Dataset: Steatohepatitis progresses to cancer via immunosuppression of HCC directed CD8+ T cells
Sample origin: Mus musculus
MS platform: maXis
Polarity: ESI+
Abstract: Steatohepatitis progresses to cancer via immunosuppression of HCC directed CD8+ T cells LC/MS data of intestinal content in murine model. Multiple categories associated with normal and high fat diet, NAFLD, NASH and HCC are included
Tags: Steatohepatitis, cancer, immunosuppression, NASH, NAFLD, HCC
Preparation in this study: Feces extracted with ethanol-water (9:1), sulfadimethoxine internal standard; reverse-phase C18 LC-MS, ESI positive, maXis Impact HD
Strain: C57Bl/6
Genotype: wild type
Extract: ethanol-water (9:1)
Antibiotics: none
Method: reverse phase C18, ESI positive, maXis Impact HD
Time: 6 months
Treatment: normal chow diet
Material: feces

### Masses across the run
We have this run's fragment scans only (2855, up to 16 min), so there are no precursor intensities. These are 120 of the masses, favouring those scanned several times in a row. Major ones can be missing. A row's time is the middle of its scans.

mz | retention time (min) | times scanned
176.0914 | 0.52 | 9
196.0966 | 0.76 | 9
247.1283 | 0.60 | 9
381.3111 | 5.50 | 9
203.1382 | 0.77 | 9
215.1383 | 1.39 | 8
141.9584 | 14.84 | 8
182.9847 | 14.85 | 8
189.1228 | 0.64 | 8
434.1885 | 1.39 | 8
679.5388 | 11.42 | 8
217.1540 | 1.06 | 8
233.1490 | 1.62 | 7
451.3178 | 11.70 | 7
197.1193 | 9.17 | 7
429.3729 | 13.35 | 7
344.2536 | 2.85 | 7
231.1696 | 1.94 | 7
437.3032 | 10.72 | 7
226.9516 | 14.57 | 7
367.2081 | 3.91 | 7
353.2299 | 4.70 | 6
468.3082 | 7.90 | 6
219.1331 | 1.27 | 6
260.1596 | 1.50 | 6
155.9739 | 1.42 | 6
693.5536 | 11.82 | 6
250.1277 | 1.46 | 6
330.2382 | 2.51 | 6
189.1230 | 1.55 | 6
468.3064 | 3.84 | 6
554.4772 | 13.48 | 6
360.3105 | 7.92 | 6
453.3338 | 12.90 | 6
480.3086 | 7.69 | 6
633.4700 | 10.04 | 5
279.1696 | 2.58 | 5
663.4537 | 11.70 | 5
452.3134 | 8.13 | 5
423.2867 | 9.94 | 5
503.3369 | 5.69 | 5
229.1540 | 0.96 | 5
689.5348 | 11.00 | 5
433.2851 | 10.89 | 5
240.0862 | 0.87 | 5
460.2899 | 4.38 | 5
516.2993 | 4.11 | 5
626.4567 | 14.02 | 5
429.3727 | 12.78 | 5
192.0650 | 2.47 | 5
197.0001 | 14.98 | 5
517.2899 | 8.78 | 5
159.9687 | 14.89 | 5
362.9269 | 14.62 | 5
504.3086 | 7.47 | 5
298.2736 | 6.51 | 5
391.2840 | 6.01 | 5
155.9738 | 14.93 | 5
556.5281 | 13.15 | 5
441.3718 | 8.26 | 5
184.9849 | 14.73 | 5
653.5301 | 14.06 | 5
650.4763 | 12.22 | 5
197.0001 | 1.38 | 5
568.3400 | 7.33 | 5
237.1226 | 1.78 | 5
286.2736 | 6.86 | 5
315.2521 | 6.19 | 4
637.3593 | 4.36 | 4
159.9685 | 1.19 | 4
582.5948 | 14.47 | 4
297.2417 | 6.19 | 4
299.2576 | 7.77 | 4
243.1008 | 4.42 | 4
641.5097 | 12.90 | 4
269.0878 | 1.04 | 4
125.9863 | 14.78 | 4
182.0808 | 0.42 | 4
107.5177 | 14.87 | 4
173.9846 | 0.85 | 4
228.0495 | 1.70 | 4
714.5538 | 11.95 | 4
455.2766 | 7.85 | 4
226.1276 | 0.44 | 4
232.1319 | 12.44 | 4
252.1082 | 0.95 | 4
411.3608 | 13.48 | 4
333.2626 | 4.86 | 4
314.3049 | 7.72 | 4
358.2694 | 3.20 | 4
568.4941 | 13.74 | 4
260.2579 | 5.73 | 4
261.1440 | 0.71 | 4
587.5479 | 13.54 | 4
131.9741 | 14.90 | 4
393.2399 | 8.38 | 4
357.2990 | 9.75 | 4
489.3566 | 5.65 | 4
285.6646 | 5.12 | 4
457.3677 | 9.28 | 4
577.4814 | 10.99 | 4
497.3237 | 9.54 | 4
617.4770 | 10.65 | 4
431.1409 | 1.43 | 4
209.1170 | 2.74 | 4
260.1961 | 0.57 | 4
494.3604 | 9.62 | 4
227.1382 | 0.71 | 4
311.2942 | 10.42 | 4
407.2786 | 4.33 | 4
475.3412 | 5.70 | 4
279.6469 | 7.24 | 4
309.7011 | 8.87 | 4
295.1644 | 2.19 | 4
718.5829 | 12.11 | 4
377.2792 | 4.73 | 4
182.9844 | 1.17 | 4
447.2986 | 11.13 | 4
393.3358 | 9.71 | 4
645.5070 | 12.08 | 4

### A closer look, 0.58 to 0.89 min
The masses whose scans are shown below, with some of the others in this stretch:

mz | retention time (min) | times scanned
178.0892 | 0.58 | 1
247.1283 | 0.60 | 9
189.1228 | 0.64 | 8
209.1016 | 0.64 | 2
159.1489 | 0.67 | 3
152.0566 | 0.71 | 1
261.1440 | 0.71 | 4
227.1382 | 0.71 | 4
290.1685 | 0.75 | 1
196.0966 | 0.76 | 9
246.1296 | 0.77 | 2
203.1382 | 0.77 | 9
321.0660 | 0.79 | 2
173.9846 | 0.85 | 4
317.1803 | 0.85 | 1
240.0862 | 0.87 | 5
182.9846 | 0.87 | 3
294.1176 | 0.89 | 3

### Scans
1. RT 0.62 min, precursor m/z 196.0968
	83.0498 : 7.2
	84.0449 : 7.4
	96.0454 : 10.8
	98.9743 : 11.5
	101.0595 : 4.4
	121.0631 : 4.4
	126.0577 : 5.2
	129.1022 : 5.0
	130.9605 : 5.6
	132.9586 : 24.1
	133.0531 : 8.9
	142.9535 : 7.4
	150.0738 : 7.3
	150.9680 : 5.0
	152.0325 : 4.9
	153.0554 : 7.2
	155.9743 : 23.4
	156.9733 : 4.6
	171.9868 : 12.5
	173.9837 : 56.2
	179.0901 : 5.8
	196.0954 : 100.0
Tentative composition C10H14NO3+. A better scan would help confirm this. Much of the strong signal is not assigned to this ion.

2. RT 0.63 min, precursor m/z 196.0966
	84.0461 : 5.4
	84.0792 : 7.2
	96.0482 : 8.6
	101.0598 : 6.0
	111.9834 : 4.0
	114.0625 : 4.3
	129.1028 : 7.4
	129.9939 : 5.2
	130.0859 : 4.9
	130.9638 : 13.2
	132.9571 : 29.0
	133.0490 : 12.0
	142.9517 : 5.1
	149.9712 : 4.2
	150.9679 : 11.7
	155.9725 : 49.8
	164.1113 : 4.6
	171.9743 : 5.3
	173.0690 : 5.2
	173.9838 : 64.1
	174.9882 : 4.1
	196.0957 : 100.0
Tentative composition C10H14NO3+. A better scan would help confirm this. Much of the strong signal is not assigned to this ion.

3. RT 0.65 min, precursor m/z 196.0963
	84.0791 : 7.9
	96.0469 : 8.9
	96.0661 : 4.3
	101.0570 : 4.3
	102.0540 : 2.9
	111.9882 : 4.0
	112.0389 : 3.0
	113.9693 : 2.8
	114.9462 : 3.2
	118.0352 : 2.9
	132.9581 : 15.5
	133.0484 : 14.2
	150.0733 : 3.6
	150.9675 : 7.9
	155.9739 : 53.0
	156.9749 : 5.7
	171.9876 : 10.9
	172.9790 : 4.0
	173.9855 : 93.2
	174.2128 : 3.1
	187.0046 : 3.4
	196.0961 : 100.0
Tentative composition C10H14NO3+. A better scan would help confirm this. Much of the strong signal is not assigned to this ion.

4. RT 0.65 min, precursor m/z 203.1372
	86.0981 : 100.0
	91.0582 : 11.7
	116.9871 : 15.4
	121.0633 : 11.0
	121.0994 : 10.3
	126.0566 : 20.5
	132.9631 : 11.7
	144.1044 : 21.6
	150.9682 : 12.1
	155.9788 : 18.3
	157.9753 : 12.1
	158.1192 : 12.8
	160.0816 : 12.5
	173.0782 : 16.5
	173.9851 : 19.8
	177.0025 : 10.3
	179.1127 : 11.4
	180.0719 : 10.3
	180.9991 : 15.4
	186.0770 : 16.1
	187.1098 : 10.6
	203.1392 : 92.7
Composition C9H19N2O3+; not identified further. A better scan would help confirm this. Much of the strong signal is not assigned to this ion.

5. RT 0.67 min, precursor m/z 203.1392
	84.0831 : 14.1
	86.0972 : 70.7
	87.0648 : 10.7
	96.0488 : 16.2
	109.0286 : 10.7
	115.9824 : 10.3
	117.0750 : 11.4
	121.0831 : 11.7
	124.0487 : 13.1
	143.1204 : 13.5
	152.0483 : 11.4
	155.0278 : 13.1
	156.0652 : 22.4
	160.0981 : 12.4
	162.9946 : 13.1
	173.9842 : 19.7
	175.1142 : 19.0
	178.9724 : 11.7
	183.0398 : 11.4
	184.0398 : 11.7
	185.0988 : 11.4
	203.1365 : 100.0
Low-mass fragments fit 86.0972 C5H12N+. Possible markers: 86.0972 (leucine or isoleucine immonium).

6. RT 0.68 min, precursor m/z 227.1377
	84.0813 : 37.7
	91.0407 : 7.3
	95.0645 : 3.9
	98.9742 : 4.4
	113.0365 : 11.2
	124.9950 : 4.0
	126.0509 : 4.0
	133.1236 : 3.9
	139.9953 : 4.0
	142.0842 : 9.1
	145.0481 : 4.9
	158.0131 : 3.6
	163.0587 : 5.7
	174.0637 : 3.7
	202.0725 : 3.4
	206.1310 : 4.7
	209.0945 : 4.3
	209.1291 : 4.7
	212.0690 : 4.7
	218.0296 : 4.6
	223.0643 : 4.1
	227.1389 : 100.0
Tentative composition C11H19N2O3+.

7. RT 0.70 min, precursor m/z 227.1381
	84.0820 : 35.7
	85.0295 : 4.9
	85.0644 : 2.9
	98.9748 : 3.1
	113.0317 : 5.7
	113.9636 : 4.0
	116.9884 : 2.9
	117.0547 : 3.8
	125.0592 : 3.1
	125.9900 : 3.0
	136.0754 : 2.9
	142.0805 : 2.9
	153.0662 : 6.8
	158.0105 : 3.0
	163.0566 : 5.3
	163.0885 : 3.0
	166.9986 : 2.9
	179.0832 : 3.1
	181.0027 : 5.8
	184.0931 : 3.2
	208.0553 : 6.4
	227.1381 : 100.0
Tentative composition C11H19N2O3+.

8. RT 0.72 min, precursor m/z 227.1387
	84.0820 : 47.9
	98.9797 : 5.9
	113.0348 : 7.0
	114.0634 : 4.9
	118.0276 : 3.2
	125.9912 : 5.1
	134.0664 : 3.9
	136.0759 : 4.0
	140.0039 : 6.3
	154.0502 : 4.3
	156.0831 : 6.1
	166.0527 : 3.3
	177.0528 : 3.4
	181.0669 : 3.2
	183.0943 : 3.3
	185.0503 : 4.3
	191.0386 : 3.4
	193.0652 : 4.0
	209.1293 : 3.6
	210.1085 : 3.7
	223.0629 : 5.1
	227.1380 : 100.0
Tentative composition C11H19N2O3+.

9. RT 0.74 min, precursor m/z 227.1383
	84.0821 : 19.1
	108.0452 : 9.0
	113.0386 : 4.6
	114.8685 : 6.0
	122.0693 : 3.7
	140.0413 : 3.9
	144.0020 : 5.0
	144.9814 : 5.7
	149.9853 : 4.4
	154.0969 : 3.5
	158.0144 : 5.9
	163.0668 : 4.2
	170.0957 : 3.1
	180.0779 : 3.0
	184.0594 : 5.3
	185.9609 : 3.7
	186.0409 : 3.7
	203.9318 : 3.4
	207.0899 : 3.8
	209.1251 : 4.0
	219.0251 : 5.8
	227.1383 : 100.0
Tentative composition C11H19N2O3+. A better scan would help confirm this.

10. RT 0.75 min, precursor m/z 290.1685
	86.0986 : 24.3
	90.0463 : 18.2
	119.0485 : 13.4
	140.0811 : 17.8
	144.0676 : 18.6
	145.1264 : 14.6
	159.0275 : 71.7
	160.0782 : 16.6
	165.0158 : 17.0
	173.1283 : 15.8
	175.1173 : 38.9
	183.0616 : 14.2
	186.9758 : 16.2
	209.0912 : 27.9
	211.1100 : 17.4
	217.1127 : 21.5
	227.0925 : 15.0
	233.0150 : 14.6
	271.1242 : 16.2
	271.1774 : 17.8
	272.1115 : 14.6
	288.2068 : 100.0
Tentative composition C12H24N3O5+. A better scan would help confirm this. Much of the strong signal is not assigned to this ion.

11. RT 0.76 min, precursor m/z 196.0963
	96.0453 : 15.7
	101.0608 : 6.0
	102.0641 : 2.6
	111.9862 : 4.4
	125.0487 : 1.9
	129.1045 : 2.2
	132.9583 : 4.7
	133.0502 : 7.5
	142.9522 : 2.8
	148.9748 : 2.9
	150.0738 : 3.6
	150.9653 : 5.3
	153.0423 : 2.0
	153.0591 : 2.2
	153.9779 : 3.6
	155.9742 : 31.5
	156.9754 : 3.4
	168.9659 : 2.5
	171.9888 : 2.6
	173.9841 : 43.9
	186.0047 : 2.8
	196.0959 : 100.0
Tentative composition C10H14NO3+. A better scan would help confirm this.

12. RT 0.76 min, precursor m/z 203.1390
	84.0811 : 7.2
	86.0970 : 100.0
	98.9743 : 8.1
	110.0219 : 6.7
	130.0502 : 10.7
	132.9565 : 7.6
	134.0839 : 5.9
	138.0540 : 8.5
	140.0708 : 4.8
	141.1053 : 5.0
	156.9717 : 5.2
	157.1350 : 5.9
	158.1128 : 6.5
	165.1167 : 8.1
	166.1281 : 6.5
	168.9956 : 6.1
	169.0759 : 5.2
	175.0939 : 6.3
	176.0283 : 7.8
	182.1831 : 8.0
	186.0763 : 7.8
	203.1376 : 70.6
Ion C9H19N2O3+, likely [M+H]+ of C9H18N2O3; structure open. Likely class: Carboxylic acids and derivatives.
Peak assignments: 84.0811 = C5H10N+; 86.0970 = C5H12N+; 130.0502 = C5H8NO3+; 140.0708 = C7H10NO2+; 203.1376 = C9H19N2O3+ (precursor)

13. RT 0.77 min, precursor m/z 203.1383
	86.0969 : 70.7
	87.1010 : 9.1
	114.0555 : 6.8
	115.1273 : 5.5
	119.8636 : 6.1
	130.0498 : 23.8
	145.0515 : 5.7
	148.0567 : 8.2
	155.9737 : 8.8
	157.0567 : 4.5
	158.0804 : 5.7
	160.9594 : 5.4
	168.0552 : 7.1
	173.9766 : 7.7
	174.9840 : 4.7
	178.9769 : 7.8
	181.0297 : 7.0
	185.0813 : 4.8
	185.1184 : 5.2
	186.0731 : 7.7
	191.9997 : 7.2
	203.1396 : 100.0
Ion C9H19N2O3+, likely [M+H]+ of C9H18N2O3; structure open. Likely class: Carboxylic acids and derivatives.
Peak assignments: 86.0969 = C5H12N+; 114.0555 = C5H8NO2+; 130.0498 = C5H8NO3+; 158.0804 = C7H12NO3+; 203.1396 = C9H19N2O3+ (precursor)
Possible structures for C9H18N2O3 [M+H]+ (probability): Leu-ala, CC(C)CC(N)C(=O)NC(C)C(=O)O (22%); other (78%)

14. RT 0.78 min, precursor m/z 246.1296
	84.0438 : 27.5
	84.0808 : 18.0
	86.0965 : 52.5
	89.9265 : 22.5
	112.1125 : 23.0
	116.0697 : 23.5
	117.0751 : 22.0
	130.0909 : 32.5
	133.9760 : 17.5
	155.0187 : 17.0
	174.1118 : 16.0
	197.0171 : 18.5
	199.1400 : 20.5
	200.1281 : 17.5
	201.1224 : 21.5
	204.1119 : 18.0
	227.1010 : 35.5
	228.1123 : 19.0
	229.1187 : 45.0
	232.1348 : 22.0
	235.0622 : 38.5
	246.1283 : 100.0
Low-mass fragments fit 86.0965 C5H12N+, 84.0808 C5H10N+. Possible markers: 86.0965 (leucine or isoleucine immonium), 84.0808 (lysine or pipecolate immonium).

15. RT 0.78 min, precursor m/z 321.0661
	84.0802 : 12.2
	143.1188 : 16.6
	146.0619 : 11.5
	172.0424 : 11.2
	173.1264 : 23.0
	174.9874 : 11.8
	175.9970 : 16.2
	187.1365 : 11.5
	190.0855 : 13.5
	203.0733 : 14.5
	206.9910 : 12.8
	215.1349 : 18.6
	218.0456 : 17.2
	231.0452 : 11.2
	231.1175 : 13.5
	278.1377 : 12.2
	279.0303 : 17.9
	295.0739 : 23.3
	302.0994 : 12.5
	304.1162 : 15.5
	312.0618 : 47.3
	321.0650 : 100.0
Low-mass fragments fit 84.0802 C5H10N+. Possible markers: 84.0802 (lysine or pipecolate immonium).

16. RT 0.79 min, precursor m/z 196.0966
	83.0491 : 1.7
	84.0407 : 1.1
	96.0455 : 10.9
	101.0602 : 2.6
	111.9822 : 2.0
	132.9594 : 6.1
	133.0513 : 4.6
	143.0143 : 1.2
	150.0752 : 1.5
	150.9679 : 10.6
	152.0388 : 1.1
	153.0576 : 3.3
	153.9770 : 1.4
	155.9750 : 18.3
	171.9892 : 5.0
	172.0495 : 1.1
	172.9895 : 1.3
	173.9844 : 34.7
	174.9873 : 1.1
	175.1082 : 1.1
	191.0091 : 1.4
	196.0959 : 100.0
Tentative composition C10H14NO3+. A better scan would help confirm this.

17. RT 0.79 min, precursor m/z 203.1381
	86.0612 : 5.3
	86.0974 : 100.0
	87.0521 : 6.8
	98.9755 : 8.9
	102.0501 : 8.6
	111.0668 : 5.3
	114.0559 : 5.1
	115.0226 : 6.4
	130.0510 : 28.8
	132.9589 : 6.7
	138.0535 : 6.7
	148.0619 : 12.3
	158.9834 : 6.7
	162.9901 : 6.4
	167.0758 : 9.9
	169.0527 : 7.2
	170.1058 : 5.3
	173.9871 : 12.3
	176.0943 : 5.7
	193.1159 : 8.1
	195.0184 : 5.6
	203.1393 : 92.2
Ion C9H19N2O3+, likely [M+H]+ of C9H18N2O3; structure open.

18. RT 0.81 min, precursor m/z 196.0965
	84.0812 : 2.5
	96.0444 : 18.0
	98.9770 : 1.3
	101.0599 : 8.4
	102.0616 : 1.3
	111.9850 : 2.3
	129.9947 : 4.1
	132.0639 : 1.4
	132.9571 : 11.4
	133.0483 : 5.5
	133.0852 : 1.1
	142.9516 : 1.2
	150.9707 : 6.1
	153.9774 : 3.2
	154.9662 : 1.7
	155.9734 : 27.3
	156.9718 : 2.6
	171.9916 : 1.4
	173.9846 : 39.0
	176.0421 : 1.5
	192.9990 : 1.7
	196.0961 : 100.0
Tentative composition C10H14NO3+. A better scan would help confirm this.

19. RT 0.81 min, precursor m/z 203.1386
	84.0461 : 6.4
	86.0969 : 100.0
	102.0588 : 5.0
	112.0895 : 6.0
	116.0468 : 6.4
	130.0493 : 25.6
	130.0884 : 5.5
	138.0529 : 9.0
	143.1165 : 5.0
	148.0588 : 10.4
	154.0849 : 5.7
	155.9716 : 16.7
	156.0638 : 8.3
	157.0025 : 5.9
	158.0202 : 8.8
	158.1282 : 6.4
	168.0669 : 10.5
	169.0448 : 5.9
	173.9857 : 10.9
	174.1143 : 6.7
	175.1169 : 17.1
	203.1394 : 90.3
Ion C9H19N2O3+, likely [M+H]+ of C9H18N2O3; structure open. Likely class: Carboxylic acids and derivatives.
Peak assignments: 86.0969 = C5H12N+; 130.0493 = C5H8NO3+; 203.1394 = C9H19N2O3+ (precursor)

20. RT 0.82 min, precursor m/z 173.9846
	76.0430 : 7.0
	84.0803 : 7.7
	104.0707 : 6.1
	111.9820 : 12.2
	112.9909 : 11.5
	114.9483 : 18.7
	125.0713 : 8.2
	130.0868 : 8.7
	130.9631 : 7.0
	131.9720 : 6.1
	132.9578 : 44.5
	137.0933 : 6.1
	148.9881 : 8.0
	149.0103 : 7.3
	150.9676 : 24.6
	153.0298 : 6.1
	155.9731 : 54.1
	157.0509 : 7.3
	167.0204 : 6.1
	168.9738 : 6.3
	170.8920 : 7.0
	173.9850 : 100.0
Tentative composition C5H4NO4S+. A better scan would help confirm this.

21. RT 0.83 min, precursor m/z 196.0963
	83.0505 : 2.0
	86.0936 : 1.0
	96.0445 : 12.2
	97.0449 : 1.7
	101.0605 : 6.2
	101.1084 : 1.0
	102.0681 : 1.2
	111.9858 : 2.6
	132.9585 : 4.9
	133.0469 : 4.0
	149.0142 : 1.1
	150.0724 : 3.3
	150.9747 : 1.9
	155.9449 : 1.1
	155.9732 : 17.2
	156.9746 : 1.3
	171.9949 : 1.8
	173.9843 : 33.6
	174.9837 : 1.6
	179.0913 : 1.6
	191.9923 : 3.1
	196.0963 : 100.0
Tentative composition C10H14NO3+. A better scan would help confirm this.

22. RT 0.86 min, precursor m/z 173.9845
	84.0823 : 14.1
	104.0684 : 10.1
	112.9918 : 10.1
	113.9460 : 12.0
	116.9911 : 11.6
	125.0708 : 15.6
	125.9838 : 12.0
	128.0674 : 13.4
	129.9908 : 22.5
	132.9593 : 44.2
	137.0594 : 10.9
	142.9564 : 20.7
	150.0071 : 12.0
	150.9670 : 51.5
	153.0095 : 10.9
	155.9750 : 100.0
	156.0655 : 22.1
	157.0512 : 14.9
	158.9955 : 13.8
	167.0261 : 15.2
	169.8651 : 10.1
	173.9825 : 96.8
Losses from the precursor: H2O to 155.9750.

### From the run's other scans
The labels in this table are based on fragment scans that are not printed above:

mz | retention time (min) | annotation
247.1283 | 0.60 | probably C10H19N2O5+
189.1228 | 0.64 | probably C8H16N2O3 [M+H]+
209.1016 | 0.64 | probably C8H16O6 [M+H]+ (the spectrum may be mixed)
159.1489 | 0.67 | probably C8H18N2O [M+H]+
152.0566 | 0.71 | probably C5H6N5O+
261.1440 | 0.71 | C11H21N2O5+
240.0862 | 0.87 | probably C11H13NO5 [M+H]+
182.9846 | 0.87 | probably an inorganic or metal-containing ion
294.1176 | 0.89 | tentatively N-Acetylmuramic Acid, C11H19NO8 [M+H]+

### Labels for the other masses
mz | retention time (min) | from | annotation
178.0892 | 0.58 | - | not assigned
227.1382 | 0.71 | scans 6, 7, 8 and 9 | tentatively C11H19N2O3+
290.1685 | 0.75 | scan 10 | tentatively C12H24N3O5+ (the spectrum may be mixed)
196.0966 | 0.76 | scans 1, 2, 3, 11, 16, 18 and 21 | tentatively C10H14NO3+ (the spectrum may be mixed)
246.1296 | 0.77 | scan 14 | not assigned
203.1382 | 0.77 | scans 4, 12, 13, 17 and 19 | probably C9H18N2O3 [M+H]+
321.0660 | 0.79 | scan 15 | not assigned
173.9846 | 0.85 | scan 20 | tentatively C5H4NO4S+
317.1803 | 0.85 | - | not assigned